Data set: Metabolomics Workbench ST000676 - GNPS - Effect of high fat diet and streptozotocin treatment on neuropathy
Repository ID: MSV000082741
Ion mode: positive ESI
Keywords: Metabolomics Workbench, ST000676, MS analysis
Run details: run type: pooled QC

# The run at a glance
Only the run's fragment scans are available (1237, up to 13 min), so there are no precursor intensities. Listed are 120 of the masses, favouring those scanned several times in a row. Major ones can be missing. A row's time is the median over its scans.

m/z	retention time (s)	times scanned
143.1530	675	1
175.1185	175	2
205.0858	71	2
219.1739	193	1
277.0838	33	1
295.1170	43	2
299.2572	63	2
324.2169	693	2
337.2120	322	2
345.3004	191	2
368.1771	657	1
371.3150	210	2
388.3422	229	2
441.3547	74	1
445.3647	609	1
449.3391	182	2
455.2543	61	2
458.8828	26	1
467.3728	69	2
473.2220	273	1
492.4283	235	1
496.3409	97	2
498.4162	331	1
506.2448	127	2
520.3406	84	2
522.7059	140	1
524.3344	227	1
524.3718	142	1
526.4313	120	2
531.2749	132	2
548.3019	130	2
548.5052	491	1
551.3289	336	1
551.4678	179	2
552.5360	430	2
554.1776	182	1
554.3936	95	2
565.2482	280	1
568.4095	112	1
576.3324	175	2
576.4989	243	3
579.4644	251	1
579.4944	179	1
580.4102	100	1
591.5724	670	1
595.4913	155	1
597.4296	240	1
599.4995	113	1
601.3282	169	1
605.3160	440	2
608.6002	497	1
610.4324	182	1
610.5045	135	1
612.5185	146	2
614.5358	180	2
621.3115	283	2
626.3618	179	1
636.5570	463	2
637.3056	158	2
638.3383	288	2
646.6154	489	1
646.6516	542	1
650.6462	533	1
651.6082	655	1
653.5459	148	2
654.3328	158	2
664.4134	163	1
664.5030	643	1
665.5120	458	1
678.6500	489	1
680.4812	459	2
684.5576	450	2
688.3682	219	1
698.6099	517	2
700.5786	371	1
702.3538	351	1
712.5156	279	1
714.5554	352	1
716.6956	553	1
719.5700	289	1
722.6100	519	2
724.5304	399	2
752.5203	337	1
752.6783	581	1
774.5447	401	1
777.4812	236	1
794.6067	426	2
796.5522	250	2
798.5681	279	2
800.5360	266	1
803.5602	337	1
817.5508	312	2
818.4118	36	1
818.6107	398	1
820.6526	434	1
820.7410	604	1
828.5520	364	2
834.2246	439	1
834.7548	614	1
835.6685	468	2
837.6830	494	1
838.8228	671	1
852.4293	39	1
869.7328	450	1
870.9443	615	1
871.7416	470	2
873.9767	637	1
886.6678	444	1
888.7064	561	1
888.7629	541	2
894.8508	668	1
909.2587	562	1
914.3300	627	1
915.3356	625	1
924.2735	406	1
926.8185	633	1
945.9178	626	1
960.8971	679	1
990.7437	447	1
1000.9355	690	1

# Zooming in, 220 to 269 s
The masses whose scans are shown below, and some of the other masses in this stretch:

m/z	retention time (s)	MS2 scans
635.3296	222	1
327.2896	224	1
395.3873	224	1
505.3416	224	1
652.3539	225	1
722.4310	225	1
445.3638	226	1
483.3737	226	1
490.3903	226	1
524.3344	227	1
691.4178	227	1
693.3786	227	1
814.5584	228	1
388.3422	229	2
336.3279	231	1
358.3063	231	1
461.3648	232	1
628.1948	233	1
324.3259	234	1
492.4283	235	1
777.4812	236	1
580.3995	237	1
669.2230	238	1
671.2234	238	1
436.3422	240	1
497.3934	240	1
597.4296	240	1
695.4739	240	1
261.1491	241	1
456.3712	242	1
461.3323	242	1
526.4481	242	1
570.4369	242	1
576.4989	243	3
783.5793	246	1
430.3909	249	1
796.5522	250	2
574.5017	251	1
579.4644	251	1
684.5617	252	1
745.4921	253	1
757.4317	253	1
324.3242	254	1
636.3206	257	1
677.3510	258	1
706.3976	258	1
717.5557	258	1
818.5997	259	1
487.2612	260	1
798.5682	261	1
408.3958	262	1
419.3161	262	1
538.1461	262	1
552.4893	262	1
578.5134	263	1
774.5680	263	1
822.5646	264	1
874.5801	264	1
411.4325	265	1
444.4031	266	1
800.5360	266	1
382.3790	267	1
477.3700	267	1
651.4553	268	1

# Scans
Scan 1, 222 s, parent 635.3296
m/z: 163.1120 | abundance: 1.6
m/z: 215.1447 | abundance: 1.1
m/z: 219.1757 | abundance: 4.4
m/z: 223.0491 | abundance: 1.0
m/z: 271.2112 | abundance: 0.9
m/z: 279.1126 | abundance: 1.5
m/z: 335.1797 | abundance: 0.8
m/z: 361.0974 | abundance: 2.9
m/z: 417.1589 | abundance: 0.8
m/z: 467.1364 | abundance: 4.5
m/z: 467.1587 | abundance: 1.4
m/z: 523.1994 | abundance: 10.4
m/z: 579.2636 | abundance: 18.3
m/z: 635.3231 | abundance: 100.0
Neutral losses: C4H8 to 579.2636. Small ions: 163.1120 C11H15O+.

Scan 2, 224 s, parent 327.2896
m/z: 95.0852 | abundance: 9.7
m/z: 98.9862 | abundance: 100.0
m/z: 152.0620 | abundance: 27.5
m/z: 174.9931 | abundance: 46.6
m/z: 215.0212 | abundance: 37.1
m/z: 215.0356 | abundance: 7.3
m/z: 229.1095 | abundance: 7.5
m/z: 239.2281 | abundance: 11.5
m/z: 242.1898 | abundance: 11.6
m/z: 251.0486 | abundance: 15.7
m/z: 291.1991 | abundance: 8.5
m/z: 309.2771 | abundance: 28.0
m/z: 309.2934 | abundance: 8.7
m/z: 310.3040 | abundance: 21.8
Neutral losses: H2O to 309.2771. Small ions: 95.0852 C7H11+.

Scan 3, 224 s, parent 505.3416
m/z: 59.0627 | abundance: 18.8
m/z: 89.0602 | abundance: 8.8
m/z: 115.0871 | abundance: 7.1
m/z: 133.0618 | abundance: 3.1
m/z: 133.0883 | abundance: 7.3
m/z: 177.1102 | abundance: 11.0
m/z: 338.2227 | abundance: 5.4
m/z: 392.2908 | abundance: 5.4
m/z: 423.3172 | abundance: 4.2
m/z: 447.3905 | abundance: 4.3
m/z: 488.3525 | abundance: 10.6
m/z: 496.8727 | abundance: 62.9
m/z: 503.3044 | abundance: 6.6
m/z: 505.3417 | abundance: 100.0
Small ions: 115.0871 C5H11N2O+, 89.0602 C4H9O2+.

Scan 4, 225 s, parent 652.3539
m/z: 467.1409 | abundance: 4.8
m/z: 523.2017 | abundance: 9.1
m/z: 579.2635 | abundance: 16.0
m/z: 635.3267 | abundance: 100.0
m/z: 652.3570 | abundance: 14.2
Tentative composition C34H56NO7P2+. Estimated probability 0.57.
Peaks: 467.1409 C22H29O7P2+ (C12H27N lost); 523.2017 C26H37O7P2+ (C8H19N lost); 579.2635 C30H45O7P2+ (C4H11N lost); 635.3267 C34H53O7P2+ (NH3 lost); 652.3570 C34H56NO7P2+ (precursor)

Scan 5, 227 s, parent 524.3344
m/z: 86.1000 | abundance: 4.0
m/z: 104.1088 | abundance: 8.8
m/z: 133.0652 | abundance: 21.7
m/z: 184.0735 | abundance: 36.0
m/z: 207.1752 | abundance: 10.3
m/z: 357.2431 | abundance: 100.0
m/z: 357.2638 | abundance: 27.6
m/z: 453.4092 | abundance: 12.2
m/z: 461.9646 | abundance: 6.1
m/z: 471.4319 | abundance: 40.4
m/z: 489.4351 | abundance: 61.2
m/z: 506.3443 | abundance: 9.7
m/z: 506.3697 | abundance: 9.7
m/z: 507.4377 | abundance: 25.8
Tentative composition C25H51NO8P+. Estimated probability 0.76. Likely class: Glycerophospholipids.
Peaks: 133.0652 C9H9O+; 184.0735 C5H15NO4P+; 207.1752 C14H23O+; 357.2431 C23H33O3+; 357.2638 C20H37O5+ (C5H14NO3P lost)

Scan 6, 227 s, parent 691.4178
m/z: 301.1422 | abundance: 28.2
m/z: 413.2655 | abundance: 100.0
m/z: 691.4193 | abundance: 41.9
Tentative composition C40H60NaO8+. Estimated probability 0.84.
Peaks: 413.2655 C24H38NaO4+; 691.4193 C40H60NaO8+ (precursor)

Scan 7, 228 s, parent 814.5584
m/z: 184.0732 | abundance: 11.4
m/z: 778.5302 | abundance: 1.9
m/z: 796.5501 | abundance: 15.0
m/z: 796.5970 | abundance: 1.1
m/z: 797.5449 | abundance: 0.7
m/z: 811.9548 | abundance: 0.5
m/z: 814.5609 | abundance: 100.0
Tentative composition C44H81NO10P+. Estimated probability 0.83. Likely class: Glycerophospholipids.
Peaks: 184.0732 C5H15NO4P+; 796.5501 C44H79NO9P+ (H2O lost); 814.5609 C44H81NO10P+ (precursor)

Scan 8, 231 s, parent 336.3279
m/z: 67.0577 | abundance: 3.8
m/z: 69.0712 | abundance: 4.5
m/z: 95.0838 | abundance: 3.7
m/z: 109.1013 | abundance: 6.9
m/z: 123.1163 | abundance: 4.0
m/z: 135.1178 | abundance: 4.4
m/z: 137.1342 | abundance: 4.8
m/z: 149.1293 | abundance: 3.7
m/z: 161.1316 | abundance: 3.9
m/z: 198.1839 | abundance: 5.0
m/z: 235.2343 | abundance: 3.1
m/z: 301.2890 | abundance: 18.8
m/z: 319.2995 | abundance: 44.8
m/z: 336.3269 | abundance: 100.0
Composition C22H42NO+; not identified further. This scan alone may not settle the call. Estimated probability 0.98.
Peaks: 109.1013 C8H13+; 123.1163 C9H15+; 135.1178 C10H15+; 161.1316 C12H17+; 301.2890 C22H37+ (H2O + NH3 lost); 319.2995 C22H39O+ (NH3 lost); 336.3269 C22H42NO+ (precursor)

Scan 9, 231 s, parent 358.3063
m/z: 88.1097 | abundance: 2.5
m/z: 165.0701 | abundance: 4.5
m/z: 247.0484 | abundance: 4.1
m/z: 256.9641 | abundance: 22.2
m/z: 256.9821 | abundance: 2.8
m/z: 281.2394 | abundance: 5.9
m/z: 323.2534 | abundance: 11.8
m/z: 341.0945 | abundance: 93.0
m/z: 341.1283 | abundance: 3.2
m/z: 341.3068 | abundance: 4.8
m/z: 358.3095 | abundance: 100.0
Tentative composition C22H41NNaO+. Another ion of the same compound would help confirm this.

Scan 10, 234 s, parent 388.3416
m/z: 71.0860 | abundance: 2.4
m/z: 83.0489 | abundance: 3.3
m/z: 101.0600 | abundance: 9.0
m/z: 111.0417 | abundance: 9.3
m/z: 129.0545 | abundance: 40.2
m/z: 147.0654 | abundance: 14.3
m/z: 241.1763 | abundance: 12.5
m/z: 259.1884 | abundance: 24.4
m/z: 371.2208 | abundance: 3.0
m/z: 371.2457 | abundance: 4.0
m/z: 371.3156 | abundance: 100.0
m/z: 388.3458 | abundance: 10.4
Likely Di(2-ethylhexyl) adipate, CCCCC(CC)COC(=O)CCCCC(=O)OCC(CC)CCCC (C22H42O4, [M+NH4]+). Estimated probability 0.85.
Peaks: 101.0600 C5H9O2+; 129.0545 C6H9O3+; 147.0654 C6H11O4+; 371.3156 C22H43O4+ (NH3 lost); 388.3458 C22H46NO4+ (precursor)
Structure candidates for C22H42O4 [M+NH4]+, most likely first: Di(2-ethylhexyl) adipate, CCCCC(CC)COC(=O)CCCCC(=O)OCC(CC)CCCC: 0.85; Dioctyl adipate, CCCCCCCCOC(=O)CCCCC(=O)OCCCCCCCC: 0.07; something else: 0.08

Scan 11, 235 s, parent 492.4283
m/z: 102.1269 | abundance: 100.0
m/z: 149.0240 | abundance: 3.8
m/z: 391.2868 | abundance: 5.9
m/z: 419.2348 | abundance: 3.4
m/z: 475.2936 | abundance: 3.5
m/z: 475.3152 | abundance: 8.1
Small ions: 102.1269 C6H16N+. Formula candidates: C27H58NO6+, score 0.29.

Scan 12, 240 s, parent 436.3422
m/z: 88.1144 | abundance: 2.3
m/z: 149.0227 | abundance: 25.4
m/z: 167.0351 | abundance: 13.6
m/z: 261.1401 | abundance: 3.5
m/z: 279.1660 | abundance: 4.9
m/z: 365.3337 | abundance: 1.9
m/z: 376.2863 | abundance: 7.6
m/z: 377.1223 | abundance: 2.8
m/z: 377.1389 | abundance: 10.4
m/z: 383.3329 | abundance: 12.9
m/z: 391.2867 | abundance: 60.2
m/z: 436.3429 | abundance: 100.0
Tentative composition C26H46NO4+. The call may need more than this one scan.

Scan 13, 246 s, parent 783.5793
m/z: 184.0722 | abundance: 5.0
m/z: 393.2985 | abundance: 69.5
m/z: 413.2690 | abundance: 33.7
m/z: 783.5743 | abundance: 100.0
C46H80NaO8+; most likely C46H80O8 as [M+Na]+. No structure assigned. Estimated probability 0.83.
Peaks: 413.2690 C26H37O4+; 783.5743 C46H80NaO8+ (precursor)

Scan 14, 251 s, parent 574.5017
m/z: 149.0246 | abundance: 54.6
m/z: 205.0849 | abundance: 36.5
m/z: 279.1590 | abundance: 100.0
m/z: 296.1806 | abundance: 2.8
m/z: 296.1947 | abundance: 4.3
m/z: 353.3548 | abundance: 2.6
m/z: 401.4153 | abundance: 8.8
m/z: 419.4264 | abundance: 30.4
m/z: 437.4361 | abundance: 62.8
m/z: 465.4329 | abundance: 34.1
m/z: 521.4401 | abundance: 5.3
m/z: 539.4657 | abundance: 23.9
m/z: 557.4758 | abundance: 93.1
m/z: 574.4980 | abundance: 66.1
Neutral losses: NH3 to 557.4758, H2O + NH3 to 539.4657. Formula candidates: C33H68NO6+, score 0.56. If right, neutral C33H64O6, [M+NH4]+. Under C33H68NO6+: fragments: 557.4758 C33H65O6+, 539.4657 C33H63O5+, 437.4361 C29H57O2+.

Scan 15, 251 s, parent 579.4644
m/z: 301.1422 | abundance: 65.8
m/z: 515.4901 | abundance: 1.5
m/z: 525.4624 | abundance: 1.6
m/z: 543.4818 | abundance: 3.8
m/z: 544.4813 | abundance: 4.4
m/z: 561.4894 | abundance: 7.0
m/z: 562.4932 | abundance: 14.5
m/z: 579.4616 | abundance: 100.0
Formula candidates: C35H63O6+, score 0.15.

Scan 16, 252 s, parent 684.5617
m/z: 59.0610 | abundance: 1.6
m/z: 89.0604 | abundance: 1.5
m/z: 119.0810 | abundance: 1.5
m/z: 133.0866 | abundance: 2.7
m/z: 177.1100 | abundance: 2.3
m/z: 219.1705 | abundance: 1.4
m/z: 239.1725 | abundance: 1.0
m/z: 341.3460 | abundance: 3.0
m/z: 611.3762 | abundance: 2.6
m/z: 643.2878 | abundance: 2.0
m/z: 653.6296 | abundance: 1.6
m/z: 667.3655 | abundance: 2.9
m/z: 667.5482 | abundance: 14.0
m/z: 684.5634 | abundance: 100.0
Tentative composition C36H78NO10+. This scan alone may not settle the call.

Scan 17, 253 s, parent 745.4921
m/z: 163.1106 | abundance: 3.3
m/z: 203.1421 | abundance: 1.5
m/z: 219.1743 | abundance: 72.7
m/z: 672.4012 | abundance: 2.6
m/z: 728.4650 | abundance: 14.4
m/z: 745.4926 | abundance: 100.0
[M+NH4]+ of C44H61N3O6; best candidate, uncertain: CC(C)(C)c1cc(Cn2c(=O)n(Cc3cc(C(C)(C)C)c(O)c(C(C)(C)C)c3)c(=O)n(Cc3cc(C(C)(C)C)c(O)c(C(C)(C)C)c3)c2=O)ccc1O. Estimated probability 0.67.
Peaks: 219.1743 C15H23O+; 728.4650 C44H62N3O6+ (NH3 lost); 745.4926 C44H65N4O6+ (precursor)
Structure candidates for C44H61N3O6 [M+NH4]+, most likely first: CC(C)(C)c1cc(Cn2c(=O)n(Cc3cc(C(C)(C)C)c(O)c(C(C)(C)C)c3)c(=O)n(Cc3cc(C(C)(C)C)c(O)c(C(C)(C)C)c3)c2=O)ccc1O: 0.67; something else: 0.33

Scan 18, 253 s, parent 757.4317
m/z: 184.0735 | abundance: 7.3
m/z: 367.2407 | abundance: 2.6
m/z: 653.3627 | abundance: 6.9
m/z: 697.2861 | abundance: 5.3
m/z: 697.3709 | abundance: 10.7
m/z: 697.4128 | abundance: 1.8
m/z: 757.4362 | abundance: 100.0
Formula candidates: C46H61O9+, score 0.27.

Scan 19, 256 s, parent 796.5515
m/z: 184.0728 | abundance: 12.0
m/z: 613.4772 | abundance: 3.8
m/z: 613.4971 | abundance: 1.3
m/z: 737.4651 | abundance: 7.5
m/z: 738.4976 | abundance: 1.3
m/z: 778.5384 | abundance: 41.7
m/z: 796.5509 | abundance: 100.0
Tentative composition C44H79NO9P+. Estimated probability 0.58.
Peaks: 184.0728 C5H15NO4P+; 778.5384 C44H77NO8P+ (H2O lost); 796.5509 C44H79NO9P+ (precursor)

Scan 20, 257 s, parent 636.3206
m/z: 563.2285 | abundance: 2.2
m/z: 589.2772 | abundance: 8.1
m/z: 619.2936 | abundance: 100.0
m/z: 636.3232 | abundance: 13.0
Neutral losses: NH3 to 619.2936. Formula candidates: C36H46NO9+, score 0.16.

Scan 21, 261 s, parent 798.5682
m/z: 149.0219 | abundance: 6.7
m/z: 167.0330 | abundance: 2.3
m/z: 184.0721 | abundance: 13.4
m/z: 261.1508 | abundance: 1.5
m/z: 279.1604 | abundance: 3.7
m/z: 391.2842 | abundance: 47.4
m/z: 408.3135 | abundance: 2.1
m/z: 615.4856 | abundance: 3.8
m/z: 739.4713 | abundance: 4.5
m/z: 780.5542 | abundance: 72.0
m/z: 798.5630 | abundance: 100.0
C44H81NO9P+; most likely C44H80NO9P as [M+H]+. No structure assigned. Estimated probability 0.90.
Peaks: 279.1604 C16H23O4+; 391.2842 C24H39O4+; 780.5542 C44H79NO8P+ (H2O lost); 798.5630 C44H81NO9P+ (precursor)

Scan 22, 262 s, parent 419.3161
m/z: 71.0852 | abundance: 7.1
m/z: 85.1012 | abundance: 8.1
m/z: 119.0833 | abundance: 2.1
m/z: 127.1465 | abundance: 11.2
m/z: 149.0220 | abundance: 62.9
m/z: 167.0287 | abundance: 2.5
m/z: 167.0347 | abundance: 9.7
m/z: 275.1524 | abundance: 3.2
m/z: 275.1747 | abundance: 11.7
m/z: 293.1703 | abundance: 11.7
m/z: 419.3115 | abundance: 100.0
Small ions: 85.1012 C6H13+, 71.0852 C5H11+.

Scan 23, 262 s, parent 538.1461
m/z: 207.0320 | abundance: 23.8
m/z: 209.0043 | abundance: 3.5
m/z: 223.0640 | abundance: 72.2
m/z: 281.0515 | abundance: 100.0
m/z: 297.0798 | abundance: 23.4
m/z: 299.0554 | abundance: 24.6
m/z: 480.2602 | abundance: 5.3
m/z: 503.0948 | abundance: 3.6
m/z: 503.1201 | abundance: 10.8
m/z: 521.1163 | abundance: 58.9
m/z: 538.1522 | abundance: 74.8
Likely siloxane background ion. Estimated probability 0.95.

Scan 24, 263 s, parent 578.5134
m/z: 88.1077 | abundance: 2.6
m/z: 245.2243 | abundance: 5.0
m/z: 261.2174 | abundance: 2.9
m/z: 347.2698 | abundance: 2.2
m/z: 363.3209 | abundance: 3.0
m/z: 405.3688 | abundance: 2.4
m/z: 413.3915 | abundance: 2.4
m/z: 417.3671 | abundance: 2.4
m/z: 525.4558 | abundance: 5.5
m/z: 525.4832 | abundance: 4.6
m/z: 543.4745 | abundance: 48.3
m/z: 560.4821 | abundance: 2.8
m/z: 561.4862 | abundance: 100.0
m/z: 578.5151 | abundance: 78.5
Tentative composition C36H68NO4+. This scan alone may not settle the call. Estimated probability 0.71.
Peaks: 543.4745 C36H63O3+ (H2O + NH3 lost); 561.4862 C36H65O4+ (NH3 lost); 578.5151 C36H68NO4+ (precursor)
Structure candidates for C36H64O4 [M+NH4]+, most likely first: CCCCCCC1C=CC(CCCCCCCC(=O)O)C(C=CCCCCCCCC(=O)O)C1CCCCCC: 0.21; CCCCCC=CCC1C(CCCCCC)C=CC(CCCCCCCC(=O)O)C1CCCCCCCC(=O)O: 0.08; CCCCCC1C=CC(CCCCCCCCC(=O)O)C(C=CCCCCCCCCC(=O)O)C1CCCCC: 0.05; something else: 0.66

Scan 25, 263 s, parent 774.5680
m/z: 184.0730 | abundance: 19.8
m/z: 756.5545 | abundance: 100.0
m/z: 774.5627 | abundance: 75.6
Tentatively the lipid PC 34:2;O (C42H80NO9P, [M+H]+). This scan alone may not settle the call. Estimated probability 0.70.
Peaks: 184.0730 C5H15NO4P+; 756.5545 C42H79NO8P+ (H2O lost); 774.5627 C42H81NO9P+ (precursor)

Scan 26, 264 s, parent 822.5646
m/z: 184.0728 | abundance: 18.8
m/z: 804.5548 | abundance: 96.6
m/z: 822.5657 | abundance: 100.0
Probably PC 38:6;O, C46H80NO9P, as [M+H]+. Estimated probability 0.83.
Peaks: 184.0728 C5H15NO4P+; 804.5548 C46H79NO8P+ (H2O lost); 822.5657 C46H81NO9P+ (precursor)

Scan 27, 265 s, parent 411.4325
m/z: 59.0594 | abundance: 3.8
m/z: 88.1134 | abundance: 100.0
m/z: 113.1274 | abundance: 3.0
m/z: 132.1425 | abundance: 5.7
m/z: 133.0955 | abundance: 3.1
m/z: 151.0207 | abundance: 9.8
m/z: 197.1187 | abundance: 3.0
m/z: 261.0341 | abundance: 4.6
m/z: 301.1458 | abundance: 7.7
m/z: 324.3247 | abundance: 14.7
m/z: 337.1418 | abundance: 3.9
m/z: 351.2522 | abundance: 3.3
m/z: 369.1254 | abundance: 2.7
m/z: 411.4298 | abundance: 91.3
Tentative composition C26H55N2O+. This scan alone may not settle the call.

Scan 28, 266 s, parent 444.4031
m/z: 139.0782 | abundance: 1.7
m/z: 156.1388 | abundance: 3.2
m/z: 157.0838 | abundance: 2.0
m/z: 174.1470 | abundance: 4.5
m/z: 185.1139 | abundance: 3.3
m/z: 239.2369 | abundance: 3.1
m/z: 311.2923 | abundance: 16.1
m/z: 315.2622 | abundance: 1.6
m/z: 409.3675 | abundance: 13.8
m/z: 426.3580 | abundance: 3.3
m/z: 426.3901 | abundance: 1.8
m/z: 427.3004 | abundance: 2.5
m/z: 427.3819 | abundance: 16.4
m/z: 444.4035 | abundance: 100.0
Tentative composition C26H54NO4+. This scan alone may not settle the call.

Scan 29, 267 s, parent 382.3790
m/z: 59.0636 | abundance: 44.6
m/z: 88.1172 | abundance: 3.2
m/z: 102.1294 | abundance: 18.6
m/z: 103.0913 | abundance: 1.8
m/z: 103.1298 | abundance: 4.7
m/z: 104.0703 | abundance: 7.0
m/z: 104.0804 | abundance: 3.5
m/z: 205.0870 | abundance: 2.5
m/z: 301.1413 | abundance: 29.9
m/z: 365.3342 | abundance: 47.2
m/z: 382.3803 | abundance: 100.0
Tentative composition C23H48N3O+. This scan alone may not settle the call.

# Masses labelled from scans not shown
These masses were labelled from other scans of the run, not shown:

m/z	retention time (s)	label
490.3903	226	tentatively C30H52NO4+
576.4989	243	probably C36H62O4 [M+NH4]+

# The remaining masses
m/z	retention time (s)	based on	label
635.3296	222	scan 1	unknown
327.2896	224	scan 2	unknown
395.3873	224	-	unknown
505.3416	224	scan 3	unknown
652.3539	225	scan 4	tentatively C34H56NO7P2+
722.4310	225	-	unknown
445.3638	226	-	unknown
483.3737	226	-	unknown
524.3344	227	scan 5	tentatively C25H51NO8P+
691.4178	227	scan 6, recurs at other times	tentatively C40H60NaO8+ (perhaps background, or a peak's tail)
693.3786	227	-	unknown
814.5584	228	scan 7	tentatively C44H81NO10P+
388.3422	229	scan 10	likely Di(2-ethylhexyl) adipate, C22H42O4 [M+NH4]+, usually a lab contaminant
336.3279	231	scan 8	probably C22H42NO+
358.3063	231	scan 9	tentatively C22H41NNaO+
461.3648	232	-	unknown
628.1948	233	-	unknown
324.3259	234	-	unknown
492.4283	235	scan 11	unknown
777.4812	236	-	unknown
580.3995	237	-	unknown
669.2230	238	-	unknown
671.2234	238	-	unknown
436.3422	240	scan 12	tentatively C26H46NO4+
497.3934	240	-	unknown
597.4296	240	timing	probably [M+K]+ of the molecule that gives 576.4989 (C36H62O4)
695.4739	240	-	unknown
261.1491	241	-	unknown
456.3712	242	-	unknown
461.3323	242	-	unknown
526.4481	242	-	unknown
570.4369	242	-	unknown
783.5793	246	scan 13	probably C46H80O8 [M+Na]+
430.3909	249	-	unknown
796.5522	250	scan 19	tentatively C44H79NO9P+
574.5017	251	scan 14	unknown
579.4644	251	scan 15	unknown
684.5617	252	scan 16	tentatively C36H78NO10+
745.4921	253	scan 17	tentatively CC(C)(C)c1cc(Cn2c(=O)n(Cc3cc(C(C)(C)C)c(O)c(C(C)(C)C)c3)c(=O)n(Cc3cc(C(C)(C)C)c(O)c(C(C)(C)C)c3)c2=O)ccc1O, C44H61N3O6 [M+NH4]+, usually a lab contaminant
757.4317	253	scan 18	unknown
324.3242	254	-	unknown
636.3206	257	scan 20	unknown
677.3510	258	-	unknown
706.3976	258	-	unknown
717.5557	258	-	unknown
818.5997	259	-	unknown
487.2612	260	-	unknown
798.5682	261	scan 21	probably C44H80NO9P [M+H]+
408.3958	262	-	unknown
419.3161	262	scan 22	unknown
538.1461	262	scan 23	probably a siloxane background ion
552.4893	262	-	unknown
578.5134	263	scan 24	tentatively C36H68NO4+
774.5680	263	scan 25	tentatively PC 34:2;O, C42H80NO9P [M+H]+
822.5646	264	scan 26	likely PC 38:6;O, C46H80NO9P [M+H]+
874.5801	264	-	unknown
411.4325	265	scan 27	tentatively C26H55N2O+
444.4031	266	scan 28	tentatively C26H54NO4+
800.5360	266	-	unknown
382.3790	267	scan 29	tentatively C23H48N3O+
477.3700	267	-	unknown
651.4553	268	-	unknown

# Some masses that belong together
- At 243 s, 2 masses probably come from one molecule, C36H62O4: 576.4989 [M+NH4]+ and 597.4296 [M+K]+.